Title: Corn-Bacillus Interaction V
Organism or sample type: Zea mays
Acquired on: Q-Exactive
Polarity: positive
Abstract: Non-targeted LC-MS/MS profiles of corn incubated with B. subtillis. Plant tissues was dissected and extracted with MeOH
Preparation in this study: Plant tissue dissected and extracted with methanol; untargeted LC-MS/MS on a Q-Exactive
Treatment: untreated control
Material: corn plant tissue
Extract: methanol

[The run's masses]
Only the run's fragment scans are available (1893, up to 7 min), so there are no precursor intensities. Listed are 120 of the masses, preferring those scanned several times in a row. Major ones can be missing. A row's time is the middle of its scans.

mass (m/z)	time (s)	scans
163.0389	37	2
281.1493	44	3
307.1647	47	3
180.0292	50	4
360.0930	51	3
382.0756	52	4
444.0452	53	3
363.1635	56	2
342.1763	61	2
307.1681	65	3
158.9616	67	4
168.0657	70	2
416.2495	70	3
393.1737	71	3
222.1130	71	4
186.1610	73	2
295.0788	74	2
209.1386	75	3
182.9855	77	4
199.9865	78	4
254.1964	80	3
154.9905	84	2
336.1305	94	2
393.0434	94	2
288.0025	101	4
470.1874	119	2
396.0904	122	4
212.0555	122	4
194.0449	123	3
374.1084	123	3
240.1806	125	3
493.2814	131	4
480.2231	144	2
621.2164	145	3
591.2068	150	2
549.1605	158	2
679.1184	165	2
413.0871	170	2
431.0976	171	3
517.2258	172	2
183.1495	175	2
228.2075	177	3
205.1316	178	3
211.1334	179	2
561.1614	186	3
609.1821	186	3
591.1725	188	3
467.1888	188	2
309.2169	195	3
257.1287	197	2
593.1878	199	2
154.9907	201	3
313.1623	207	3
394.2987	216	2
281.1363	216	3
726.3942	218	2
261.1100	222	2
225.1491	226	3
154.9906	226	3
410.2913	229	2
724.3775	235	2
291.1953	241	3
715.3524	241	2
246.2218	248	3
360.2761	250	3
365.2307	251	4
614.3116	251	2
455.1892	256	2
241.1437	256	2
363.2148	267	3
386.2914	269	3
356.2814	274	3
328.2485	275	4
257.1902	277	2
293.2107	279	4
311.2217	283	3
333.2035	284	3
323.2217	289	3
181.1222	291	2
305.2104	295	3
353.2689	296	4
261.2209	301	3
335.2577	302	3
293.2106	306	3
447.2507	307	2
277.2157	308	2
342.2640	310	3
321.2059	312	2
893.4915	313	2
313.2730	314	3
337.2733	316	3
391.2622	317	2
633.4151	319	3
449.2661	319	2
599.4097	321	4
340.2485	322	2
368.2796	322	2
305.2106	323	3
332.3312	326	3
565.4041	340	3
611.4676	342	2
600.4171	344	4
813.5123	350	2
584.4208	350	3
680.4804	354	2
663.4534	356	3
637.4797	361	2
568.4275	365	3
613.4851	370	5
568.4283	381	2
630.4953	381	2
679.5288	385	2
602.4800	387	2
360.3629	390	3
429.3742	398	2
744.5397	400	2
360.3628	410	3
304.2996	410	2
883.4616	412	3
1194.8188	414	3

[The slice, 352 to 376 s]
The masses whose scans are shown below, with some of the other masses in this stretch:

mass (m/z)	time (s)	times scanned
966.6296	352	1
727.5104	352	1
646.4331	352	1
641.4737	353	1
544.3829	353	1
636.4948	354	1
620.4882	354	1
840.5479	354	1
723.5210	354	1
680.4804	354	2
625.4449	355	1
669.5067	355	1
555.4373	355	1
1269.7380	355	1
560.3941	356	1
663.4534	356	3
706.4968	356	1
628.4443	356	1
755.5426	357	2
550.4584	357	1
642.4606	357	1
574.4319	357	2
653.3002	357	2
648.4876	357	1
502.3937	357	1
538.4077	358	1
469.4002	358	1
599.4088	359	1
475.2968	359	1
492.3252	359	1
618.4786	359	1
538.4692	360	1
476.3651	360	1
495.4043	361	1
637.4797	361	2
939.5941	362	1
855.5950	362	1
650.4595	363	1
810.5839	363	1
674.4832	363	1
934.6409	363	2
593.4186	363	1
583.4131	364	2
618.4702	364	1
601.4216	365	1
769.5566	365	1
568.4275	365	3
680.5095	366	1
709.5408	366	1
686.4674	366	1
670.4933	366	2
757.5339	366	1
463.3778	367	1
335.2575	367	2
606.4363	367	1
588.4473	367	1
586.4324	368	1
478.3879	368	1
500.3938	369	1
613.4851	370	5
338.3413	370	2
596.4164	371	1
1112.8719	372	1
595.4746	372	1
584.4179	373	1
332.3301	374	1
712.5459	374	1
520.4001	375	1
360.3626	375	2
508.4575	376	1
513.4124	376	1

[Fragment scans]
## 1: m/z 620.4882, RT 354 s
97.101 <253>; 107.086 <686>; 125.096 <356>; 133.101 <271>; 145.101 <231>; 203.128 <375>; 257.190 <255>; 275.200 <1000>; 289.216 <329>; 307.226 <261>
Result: Ion formula probably C37H66NO6+.
Peak assignments:
- 97.101: C7H13+
- 107.086: C8H11+
- 125.096: C8H13O+
- 133.101: C10H13+
- 145.101: C11H13+
- 203.128: C10H19O4+
- 257.190: C18H25O+
- 275.200: C18H27O2+
- 289.216: C19H29O2+
- 307.226: C19H31O3+

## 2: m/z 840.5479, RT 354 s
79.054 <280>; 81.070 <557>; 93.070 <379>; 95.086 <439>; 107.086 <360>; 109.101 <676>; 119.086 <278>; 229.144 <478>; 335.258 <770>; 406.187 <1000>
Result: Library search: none. Formula: undetermined. Small ions: 119.086 C9H11+, 109.101 C8H13+, 107.086 C8H11+, 95.086 C7H11+, 93.070 C7H9+, 81.070 C6H9+, 79.054 C6H7+.

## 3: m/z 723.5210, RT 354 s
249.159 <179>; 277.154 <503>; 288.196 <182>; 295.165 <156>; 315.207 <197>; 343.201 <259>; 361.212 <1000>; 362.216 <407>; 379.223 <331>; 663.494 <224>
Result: Likely formula C38H75O10P ([M+H]+, ion C38H76O10P+). This scan alone may not settle the call.
Peak assignments:
- 361.212: C18H34O5P+
- 379.223: C18H36O6P+
- 663.494: C36H72O8P+ loss of C2H4O2

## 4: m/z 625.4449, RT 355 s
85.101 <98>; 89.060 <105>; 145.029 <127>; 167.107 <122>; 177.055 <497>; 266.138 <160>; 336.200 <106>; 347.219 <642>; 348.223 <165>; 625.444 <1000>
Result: Likely formula C37H62O6 ([M+Na]+, ion C37H62NaO6+).
Peak assignments:
- 85.101: C6H13+
- 145.029: C9H5O2+
- 167.107: C10H15O2+
- 177.055: C10H9O3+
- 347.219: C19H32NaO4+
- 625.444: precursor

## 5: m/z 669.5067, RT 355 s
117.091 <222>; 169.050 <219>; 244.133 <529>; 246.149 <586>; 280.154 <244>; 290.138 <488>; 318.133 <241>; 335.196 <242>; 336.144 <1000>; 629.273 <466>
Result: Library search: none. Formula: undetermined. Small ions: 117.091 C6H13O2+.

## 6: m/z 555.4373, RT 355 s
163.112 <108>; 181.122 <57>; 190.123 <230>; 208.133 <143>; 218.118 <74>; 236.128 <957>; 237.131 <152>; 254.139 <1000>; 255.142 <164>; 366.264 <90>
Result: Ion formula probably C31H59N2O6+.
Peak assignments:
- 163.112: C11H15O+
- 181.122: C11H17O2+
- 190.123: C12H16NO+
- 208.133: C12H18NO2+
- 218.118: C13H16NO2+
- 236.128: C13H18NO3+
- 254.139: C13H20NO4+
- 366.264: C21H36NO4+

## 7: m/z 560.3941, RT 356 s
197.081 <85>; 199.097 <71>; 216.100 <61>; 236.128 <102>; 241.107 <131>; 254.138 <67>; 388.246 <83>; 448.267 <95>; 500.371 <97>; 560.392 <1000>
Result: Likely formula C31H55NO6 ([M+Na]+, ion C31H55NNaO6+). This scan alone may not settle the call.
Peak assignments:
- 197.081: C10H13O4+
- 199.097: C10H15O4+
- 216.100: C11H15NNaO2+
- 236.128: C13H18NO3+
- 241.107: C12H17O5+
- 254.138: C13H20NO4+
- 388.246: C21H35NNaO4+
- 448.267: C23H39NNaO6+
- 500.371: C29H51NNaO4+ loss of C2H4O2
- 560.392: precursor

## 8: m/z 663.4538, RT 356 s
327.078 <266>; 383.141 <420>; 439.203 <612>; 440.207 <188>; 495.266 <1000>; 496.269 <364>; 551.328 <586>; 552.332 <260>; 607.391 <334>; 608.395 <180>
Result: Level 2: Tris(2,4-di-tert-butylphenyl)phosphate | C42H63O4P | [M+H]+ | CC(C)(C)c1ccc(OP(=O)(Oc2ccc(C(C)(C)C)cc2C(C)(C)C)Oc2ccc(C(C)(C)C)cc2C(C)(C)C)c(C(C)(C)C)c1. Class: Organic acids and derivatives / Organic phosphoric acids and derivatives.
Peak assignments:
- 327.078: C18H16O4P+
- 383.141: C22H24O4P+
- 439.203: C26H32O4P+
- 495.266: C30H40O4P+
- 551.328: C34H48O4P+
- 607.391: C38H56O4P+ loss of C4H8

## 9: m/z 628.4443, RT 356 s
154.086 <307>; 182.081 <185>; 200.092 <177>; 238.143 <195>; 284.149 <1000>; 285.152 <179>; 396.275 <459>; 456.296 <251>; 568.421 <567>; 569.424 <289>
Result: Ion formula probably C34H62NO9+. This scan alone may not settle the call.
Peak assignments:
- 154.086: C8H12NO2+
- 182.081: C9H12NO3+
- 200.092: C9H14NO4+
- 238.143: C13H20NO3+
- 284.149: C14H22NO5+
- 396.275: C22H38NO5+
- 456.296: C24H42NO7+
- 568.421: C32H58NO7+ loss of C2H4O2

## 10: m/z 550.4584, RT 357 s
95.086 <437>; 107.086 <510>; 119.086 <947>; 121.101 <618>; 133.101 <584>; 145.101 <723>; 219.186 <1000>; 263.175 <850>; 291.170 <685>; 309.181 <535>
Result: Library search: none. Ranked ion formulas (unconfirmed): C32H60N3O4+, score 0.31. Small ions: 145.101 C11H13+, 133.101 C10H13+, 121.101 C9H13+, 119.086 C9H11+, 107.086 C8H11+, 95.086 C7H11+.

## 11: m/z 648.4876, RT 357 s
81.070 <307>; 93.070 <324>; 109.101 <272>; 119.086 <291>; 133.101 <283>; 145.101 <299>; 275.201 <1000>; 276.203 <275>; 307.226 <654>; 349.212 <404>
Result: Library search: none. Formula: undetermined. Small ions: 145.101 C11H13+, 133.101 C10H13+, 119.086 C9H11+, 109.101 C8H13+, 93.070 C7H9+, 81.070 C6H9+.

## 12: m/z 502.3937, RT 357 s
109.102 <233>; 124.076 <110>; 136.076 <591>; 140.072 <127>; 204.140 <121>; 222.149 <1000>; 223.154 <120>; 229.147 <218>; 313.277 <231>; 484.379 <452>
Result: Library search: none. Formula: undetermined. Small ions: 136.076 C8H10NO+, 124.076 C7H10NO+. Possible markers: 136.076 (tyrosine immonium).

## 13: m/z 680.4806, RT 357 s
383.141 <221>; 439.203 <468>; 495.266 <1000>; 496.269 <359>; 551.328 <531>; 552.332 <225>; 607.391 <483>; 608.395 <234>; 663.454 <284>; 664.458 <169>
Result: Comes out with scan 8, and the two masses fit one molecule, C42H63O4P, as [M+H]+ there and [M+NH4]+ here. Likely Tris(2,4-di-tert-butylphenyl)phosphate, CC(C)(C)c1ccc(OP(=O)(Oc2ccc(C(C)(C)C)cc2C(C)(C)C)Oc2ccc(C(C)(C)C)cc2C(C)(C)C)c(C(C)(C)C)c1 (C42H63O4P, [M+NH4]+). Likely class: Organic phosphoric acids and derivatives.
Peak assignments:
- 383.141: C22H24O4P+
- 439.203: C26H32O4P+
- 495.266: C30H40O4P+
- 551.328: C34H48O4P+
- 607.391: C38H56O4P+ loss of C4H11N
- 663.454: C42H64O4P+ loss of NH3
Chance of each structure for C42H63O4P [M+NH4]+:
- 0.85 Tris(2,4-di-tert-butylphenyl)phosphate, CC(C)(C)c1ccc(OP(=O)(Oc2ccc(C(C)(C)C)cc2C(C)(C)C)Oc2ccc(C(C)(C)C)cc2C(C)(C)C)c(C(C)(C)C)c1
- 0.15 something else

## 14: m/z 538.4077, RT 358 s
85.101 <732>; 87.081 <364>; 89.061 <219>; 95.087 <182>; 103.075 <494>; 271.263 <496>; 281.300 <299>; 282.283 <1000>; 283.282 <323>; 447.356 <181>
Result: Ion formula probably C31H56NO6+. This scan alone may not settle the call.
Peak assignments:
- 85.101: C6H13+
- 87.081: C5H11O+
- 95.087: C7H11+
- 103.075: C5H11O2+
- 271.263: C17H35O2+

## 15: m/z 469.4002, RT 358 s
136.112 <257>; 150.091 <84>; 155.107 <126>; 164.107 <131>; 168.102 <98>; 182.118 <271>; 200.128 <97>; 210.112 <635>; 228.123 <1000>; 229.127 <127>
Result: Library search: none. Ranked ion formulas (unconfirmed): C27H53N2O4+, score 0.58. If right, neutral C27H52N2O4, [M+H]+. Assuming C27H53N2O4+: fragments: 228.123 C11H18NO4+, 210.112 C11H16NO3+, 200.128 C10H18NO3+, 182.118 C10H16NO2+, 168.102 C9H14NO2+, 164.107 C10H14NO+, 155.107 C9H15O2+, 150.091 C9H12NO+, 136.112 C9H14N+.

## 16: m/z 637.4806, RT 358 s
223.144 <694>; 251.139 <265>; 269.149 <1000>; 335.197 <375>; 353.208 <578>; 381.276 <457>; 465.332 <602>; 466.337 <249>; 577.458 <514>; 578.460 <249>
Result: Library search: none. Formula: undetermined. Losses from the precursor: C2H4O2 to 577.458.

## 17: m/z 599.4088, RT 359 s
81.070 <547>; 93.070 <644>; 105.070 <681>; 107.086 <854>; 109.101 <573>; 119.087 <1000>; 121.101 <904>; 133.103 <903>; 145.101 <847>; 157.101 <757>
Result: Composition C40H55O4+; not identified further. Likely class: Prenol lipids.
Peak assignments:
- 81.070: C6H9+
- 93.070: C7H9+
- 105.070: C8H9+
- 107.086: C8H11+
- 109.101: C8H13+
- 121.101: C9H13+
- 145.101: C11H13+
- 157.101: C12H13+

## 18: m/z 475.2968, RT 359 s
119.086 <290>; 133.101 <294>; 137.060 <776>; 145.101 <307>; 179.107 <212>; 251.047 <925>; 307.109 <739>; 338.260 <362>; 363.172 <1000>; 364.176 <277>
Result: Ion formula probably C28H44O4P+.
Peak assignments:
- 119.086: C9H11+
- 133.101: C10H13+
- 145.101: C11H13+
- 251.047: C12H12O4P+
- 307.109: C16H20O4P+
- 338.260: C24H34O+•
- 363.172: C20H28O4P+
Chance of each structure for C28H43O4P [M+H]+:
- 0.38 CC(C)(C)CC(C)(C)c1ccc(OP(=O)(O)Oc2ccc(C(C)(C)CC(C)(C)C)cc2)cc1
- 0.07 bis(2,4-ditert-butylphenyl) hydrogen phosphate, CC(C)(C)c1ccc(OP(=O)(O)Oc2ccc(C(C)(C)C)cc2C(C)(C)C)c(C(C)(C)C)c1
- 0.55 something else

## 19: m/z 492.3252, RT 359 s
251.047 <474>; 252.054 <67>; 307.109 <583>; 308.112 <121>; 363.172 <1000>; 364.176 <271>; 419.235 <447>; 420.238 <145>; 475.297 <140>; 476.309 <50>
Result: [M+NH4]+ of C28H43O4P; best candidate, uncertain: bis(2,4-ditert-butylphenyl) hydrogen phosphate, CC(C)(C)c1ccc(OP(=O)(O)Oc2ccc(C(C)(C)C)cc2C(C)(C)C)c(C(C)(C)C)c1. Likely class: Organic phosphoric acids and derivatives.
Peak assignments:
- 251.047: C12H12O4P+
- 307.109: C16H20O4P+
- 363.172: C20H28O4P+
- 419.235: C24H36O4P+ loss of C4H11N
- 475.297: C28H44O4P+ loss of NH3
Chance of each structure for C28H43O4P [M+NH4]+:
- 0.64 bis(2,4-ditert-butylphenyl) hydrogen phosphate, CC(C)(C)c1ccc(OP(=O)(O)Oc2ccc(C(C)(C)C)cc2C(C)(C)C)c(C(C)(C)C)c1
- 0.04 bis(2,6-ditert-butylphenyl) hydrogen phosphate, CC(C)(C)c1cccc(C(C)(C)C)c1OP(=O)(O)Oc1c(C(C)(C)C)cccc1C(C)(C)C
- 0.03 bis(3,5-ditert-butylphenyl) hydrogen phosphate, CC(C)(C)c1cc(OP(=O)(O)Oc2cc(C(C)(C)C)cc(C(C)(C)C)c2)cc(C(C)(C)C)c1
- 0.29 something else

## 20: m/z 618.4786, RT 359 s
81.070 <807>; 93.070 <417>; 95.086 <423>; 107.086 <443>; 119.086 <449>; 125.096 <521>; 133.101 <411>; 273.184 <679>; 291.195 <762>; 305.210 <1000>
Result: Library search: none. Ranked ion formulas (unconfirmed): C34H68NO6S+, score 0.19. Small ions: 133.101 C10H13+, 119.086 C9H11+, 107.086 C8H11+, 95.086 C7H11+, 93.070 C7H9+, 81.070 C6H9+.

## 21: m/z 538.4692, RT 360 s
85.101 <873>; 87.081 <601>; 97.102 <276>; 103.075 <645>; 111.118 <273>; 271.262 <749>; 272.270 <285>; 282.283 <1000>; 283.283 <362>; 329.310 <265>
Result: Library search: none. Formula: undetermined. Small ions: 103.075 C5H11O2+, 97.102 C7H13+, 87.081 C5H11O+, 85.101 C6H13+.

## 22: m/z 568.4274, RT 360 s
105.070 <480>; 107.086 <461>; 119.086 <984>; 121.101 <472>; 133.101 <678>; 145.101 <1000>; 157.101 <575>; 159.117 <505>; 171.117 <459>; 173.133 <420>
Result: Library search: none. Ranked ion formulas (unconfirmed): C36H59NO2P+, score 0.11. Small ions: 173.133 C13H17+, 171.117 C13H15+, 159.117 C12H15+, 157.101 C12H13+, 145.101 C11H13+, 133.101 C10H13+, 121.101 C9H13+, 119.086 C9H11+, 107.086 C8H11+, 105.070 C8H9+.

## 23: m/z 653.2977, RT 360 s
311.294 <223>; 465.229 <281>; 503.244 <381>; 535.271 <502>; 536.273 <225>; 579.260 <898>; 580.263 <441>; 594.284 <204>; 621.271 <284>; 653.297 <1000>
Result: Ion formula probably C37H41N4O7+.
Peak assignments:
- 579.260: C34H35N4O5+ loss of C3H6O2
- 621.271: C36H37N4O6+ loss of CH4O
- 653.297: precursor
Chance of each structure for C37H40N4O7 [M+H]+:
- 0.19 C=Cc1c2[nH]c(c1C)C=C1N=C(C(=C(O)C(=O)OC)C3=NC(=CC4=NC(=C2)C(C)=C4CC)C(C)=C3C(=O)OC)C(CCC(=O)OC)C1C
- 0.04 C=CC1=C(C)C2=NC1=CC1=NC(=C(CC)C1=CO)C=C1N=C(C(CC(=O)OC)=C3NC(=C2)C(C)C3CCC(=O)OC)C(C(=O)OC)=C1C
- 0.04 C=Cc1c(C)c2cc3nc(c4c5nc(cc6[nH]c(cc1[nH]2)c(C)c6CC)C(C)=C5C(=O)OC4(OC)C(=O)OC)C(CCC(=O)OC)C3C
- 0.73 something else

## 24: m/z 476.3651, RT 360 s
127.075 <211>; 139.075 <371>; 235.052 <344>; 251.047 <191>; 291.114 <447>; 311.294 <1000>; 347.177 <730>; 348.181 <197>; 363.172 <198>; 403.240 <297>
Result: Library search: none. Formula: undetermined. Small ions: 127.075 C7H11O2+.

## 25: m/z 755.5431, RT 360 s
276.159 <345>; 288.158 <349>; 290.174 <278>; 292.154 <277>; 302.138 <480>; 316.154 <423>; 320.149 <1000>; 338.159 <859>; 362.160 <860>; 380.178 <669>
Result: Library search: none. Formula: undetermined.

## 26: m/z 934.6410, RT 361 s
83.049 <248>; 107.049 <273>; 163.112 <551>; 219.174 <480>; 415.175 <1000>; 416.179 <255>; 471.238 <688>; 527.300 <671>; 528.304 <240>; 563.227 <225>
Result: Likely CC(C)(C)c1cc(CCC(=O)OCC(CO)(COC(=O)CCc2cc(C(C)(C)C)c(O)c(C(C)(C)C)c2)COC(=O)CCc2cc(C(C)(C)C)c(O)c(C(C)(C)C)c2)cc(C(C)(C)C)c1O (C56H84O10, [M+NH4]+).
Peak assignments:
- 83.049: C5H7O+
- 107.049: C7H7O+ hydroxybenzyl
- 163.112: C11H15O+
- 219.174: C15H23O+ from *Cc1cc(C(C)(C)C)c(O)c(C(C)(C)C)c1
- 415.175: C23H27O7+
- 471.238: C27H35O7+
- 527.300: C31H43O7+
Chance of each structure for C56H84O10 [M+NH4]+:
- 0.75 CC(C)(C)c1cc(CCC(=O)OCC(CO)(COC(=O)CCc2cc(C(C)(C)C)c(O)c(C(C)(C)C)c2)COC(=O)CCc2cc(C(C)(C)C)c(O)c(C(C)(C)C)c2)cc(C(C)(C)C)c1O
- 0.25 something else

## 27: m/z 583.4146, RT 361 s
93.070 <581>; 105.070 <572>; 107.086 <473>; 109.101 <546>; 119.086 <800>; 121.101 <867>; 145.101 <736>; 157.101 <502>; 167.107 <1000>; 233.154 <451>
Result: Ion formula probably C40H55O3+. This ion alone may not settle the call.
Peak assignments:
- 93.070: C7H9+
- 105.070: C8H9+
- 107.086: C8H11+
- 109.101: C8H13+
- 119.086: C9H11+
- 121.101: C9H13+
- 145.101: C11H13+
- 157.101: C12H13+
- 167.107: C10H15O2+
- 233.154: C15H21O2+

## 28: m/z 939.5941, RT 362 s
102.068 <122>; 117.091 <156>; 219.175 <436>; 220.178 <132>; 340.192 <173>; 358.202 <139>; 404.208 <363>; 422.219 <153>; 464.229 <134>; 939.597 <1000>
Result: Comes out with scan 26, and together they fit one molecule, C56H84O10, as [M+NH4]+ there and [M+Na]+ here. The ion is then C56H84NaO10+.

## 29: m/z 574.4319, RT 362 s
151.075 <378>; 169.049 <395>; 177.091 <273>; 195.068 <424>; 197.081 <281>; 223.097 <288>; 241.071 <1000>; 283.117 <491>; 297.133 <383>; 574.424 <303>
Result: Composition C31H60NO8+; not identified further. This scan alone may not settle the call.
Peak assignments:
- 151.075: C9H11O2+
- 169.049: C8H9O4+
- 177.091: C11H13O2+
- 195.068: C13H9NO+•
- 197.081: C10H13O4+
- 223.097: C12H15O4+
- 241.071: C11H13O6+
- 283.117: C14H19O6+
- 297.133: C15H21O6+

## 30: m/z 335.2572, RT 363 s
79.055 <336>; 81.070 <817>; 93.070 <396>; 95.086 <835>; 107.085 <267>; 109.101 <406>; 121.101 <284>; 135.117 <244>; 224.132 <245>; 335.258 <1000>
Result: A weak lead: MG 18:3, C21H36O4, [M+H-H2O]+.
Peak assignments:
- 79.055: C6H7+
- 81.070: C6H9+
- 93.070: C7H9+
- 95.086: C7H11+
- 107.085: C8H11+
- 109.101: C8H13+
- 121.101: C9H13+
- 135.117: C10H15+
- 335.258: precursor

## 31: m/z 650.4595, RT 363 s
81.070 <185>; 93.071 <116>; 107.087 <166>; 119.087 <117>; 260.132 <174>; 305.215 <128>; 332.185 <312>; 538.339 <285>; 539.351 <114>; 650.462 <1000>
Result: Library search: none. Formula: undetermined. Small ions: 81.070 C6H9+.

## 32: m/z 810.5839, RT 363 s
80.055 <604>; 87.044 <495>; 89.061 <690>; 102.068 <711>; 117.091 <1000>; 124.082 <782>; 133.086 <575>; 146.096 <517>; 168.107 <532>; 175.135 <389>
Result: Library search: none. Formula: undetermined. Small ions: 146.096 C10H12N+, 133.086 C6H13O3+, 87.044 C4H7O2+. Possible markers: 133.086 (polyethylene glycol unit).

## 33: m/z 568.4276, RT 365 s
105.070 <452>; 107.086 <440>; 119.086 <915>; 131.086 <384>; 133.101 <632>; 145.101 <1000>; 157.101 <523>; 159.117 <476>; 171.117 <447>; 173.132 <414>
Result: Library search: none. Ranked ion formulas (unconfirmed): C36H59NO2P+, score 0.14. Small ions: 173.132 C13H17+, 171.117 C13H15+, 159.117 C12H15+, 157.101 C12H13+, 145.101 C11H13+, 133.101 C10H13+, 131.086 C10H11+, 119.086 C9H11+, 107.086 C8H11+, 105.070 C8H9+.

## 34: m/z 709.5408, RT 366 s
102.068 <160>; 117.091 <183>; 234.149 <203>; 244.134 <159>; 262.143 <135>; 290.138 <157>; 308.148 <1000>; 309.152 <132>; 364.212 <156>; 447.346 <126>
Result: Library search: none. Formula: undetermined. Small ions: 117.091 C6H13O2+.

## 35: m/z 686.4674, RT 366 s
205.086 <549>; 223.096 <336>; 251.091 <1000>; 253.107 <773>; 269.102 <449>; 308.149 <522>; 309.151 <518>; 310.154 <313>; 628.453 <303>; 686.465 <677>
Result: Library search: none. Formula: undetermined.

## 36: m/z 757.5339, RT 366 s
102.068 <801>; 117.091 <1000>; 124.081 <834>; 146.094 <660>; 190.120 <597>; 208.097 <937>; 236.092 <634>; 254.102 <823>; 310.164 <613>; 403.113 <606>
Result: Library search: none. Formula: undetermined. Small ions: 117.091 C6H13O2+.

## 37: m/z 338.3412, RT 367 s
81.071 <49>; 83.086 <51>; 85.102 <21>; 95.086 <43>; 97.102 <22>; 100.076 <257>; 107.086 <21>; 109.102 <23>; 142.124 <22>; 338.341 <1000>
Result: Likely formula C22H43NO ([M+H]+, ion C22H44NO+). Likely class: Fatty Acyls.
Peak assignments:
- 81.071: C6H9+
- 83.086: C6H11+
- 85.102: C6H13+
- 95.086: C7H11+
- 97.102: C7H13+
- 100.076: C5H10NO+
- 107.086: C8H11+
- 109.102: C8H13+
- 338.341: precursor

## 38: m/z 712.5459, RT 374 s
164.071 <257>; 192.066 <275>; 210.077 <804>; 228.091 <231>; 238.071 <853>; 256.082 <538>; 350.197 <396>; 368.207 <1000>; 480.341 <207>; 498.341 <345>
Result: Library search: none. Formula: undetermined.

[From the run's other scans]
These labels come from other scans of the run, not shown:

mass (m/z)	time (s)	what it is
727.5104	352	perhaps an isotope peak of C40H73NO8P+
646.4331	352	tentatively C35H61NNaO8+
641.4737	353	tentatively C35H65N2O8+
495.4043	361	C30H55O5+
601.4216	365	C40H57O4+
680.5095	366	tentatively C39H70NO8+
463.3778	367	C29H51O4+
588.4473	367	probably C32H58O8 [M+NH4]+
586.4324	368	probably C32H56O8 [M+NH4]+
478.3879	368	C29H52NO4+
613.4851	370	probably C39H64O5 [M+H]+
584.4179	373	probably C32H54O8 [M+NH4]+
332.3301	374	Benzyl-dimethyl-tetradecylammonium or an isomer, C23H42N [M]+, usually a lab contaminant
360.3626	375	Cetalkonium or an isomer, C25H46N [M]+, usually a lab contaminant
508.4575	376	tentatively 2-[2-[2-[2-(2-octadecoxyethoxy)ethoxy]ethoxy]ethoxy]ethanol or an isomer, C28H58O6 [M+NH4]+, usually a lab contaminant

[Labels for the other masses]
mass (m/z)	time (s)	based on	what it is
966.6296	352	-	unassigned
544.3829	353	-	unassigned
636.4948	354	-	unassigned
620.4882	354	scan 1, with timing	probably [M+NH4]+ of the molecule that gives 625.4449 (C37H62O6)
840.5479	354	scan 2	unassigned
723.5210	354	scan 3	probably C38H75O10P [M+H]+
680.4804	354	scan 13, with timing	probably [M+NH4]+ of the molecule that gives 663.4534 (putatively Tris(2,4-di-tert-butylphenyl)phosphate), usually a lab contaminant
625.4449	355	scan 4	probably C37H62O6 [M+Na]+
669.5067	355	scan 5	unassigned
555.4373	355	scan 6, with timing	probably [M+NH4]+ of the molecule that gives 560.3941 (C31H55NO6)
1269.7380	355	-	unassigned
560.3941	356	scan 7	probably C31H55NO6 [M+Na]+
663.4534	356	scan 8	putatively Tris(2,4-di-tert-butylphenyl)phosphate, C42H63O4P [M+H]+, usually a lab contaminant
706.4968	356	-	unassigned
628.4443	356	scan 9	tentatively C34H62NO9+
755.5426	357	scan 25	unassigned
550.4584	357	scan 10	unassigned
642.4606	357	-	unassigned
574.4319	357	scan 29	probably C31H60NO8+
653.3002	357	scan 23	tentatively C37H41N4O7+
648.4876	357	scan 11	unassigned
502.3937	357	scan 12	unassigned
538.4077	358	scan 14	tentatively C31H56NO6+
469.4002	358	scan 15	unassigned
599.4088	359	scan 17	C40H55O4+
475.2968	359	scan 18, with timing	probably [M+H]+ of the molecule that gives 492.3252 (C28H43O4P), usually a lab contaminant
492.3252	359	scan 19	tentatively bis(2,4-ditert-butylphenyl) hydrogen phosphate, C28H43O4P [M+NH4]+, usually a lab contaminant
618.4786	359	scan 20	unassigned
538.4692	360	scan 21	unassigned
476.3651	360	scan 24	unassigned
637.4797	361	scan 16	unassigned
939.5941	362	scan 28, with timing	probably [M+Na]+ of the molecule that gives 934.6409 (C56H84O10), usually a lab contaminant
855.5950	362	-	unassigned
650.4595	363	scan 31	unassigned
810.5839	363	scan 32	unassigned
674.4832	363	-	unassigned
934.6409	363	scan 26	likely CC(C)(C)c1cc(CCC(=O)OCC(CO)(COC(=O)CCc2cc(C(C)(C)C)c(O)c(C(C)(C)C)c2)COC(=O)CCc2cc(C(C)(C)C)c(O)c(C(C)(C)C)c2)cc(C(C)(C)C)c1O, C56H84O10 [M+NH4]+, usually a lab contaminant
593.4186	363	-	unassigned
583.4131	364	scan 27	tentatively C40H55O3+
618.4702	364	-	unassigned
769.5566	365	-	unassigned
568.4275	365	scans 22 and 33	unassigned
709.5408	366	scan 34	unassigned
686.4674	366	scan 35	unassigned
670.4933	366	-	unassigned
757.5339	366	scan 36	unassigned
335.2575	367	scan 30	tentatively MG 18:3, C21H36O4 [M+H-H2O]+
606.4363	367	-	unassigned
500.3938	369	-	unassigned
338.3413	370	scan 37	probably C22H43NO [M+H]+
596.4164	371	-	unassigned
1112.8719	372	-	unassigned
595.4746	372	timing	probably [M+H-H2O]+ of the molecule that gives 613.4851 (C39H64O5)
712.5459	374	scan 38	unassigned
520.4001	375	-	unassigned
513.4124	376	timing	probably [M+Na]+ of the molecule that gives 508.4575 (C28H58O6), usually a lab contaminant

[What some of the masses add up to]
- At 355 s, 2 masses probably come from one molecule, C37H62O6: 625.4449 [M+Na]+ and 620.4882 [M+NH4]+.
- At 356 s, 2 masses probably come from one molecule, C31H55NO6: 560.3941 [M+Na]+ and 555.4373 [M+NH4]+.
- At 356 s, 2 masses probably come from one molecule, putatively Tris(2,4-di-tert-butylphenyl)phosphate (C42H63O4P), usually a lab contaminant: 663.4534 [M+H]+ and 680.4804 [M+NH4]+.
- At 359 s, 2 masses probably come from one molecule, tentatively bis(2,4-ditert-butylphenyl) hydrogen phosphate (C28H43O4P), usually a lab contaminant: 492.3252 [M+NH4]+ and 475.2968 [M+H]+.
- At 363 s, 2 masses probably come from one molecule, likely CC(C)(C)c1cc(CCC(=O)OCC(CO)(COC(=O)CCc2cc(C(C)(C)C)c(O)c(C(C)(C)C)c2)COC(=O)CCc2cc(C(C)(C)C)c(O)c(C(C)(C)C)c2)cc(C(C)(C)C)c1O (C56H84O10), usually a lab contaminant: 934.6409 [M+NH4]+ and 939.5941 [M+Na]+.
- At 370 s, 2 masses probably come from one molecule, C39H64O5: 613.4851 [M+H]+ and 595.4746 [M+H-H2O]+.
- At 376 s, 2 masses probably come from one molecule, tentatively 2-[2-[2-[2-(2-octadecoxyethoxy)ethoxy]ethoxy]ethoxy]ethanol or an isomer (C28H58O6), usually a lab contaminant: 508.4575 [M+NH4]+ and 513.4124 [M+Na]+.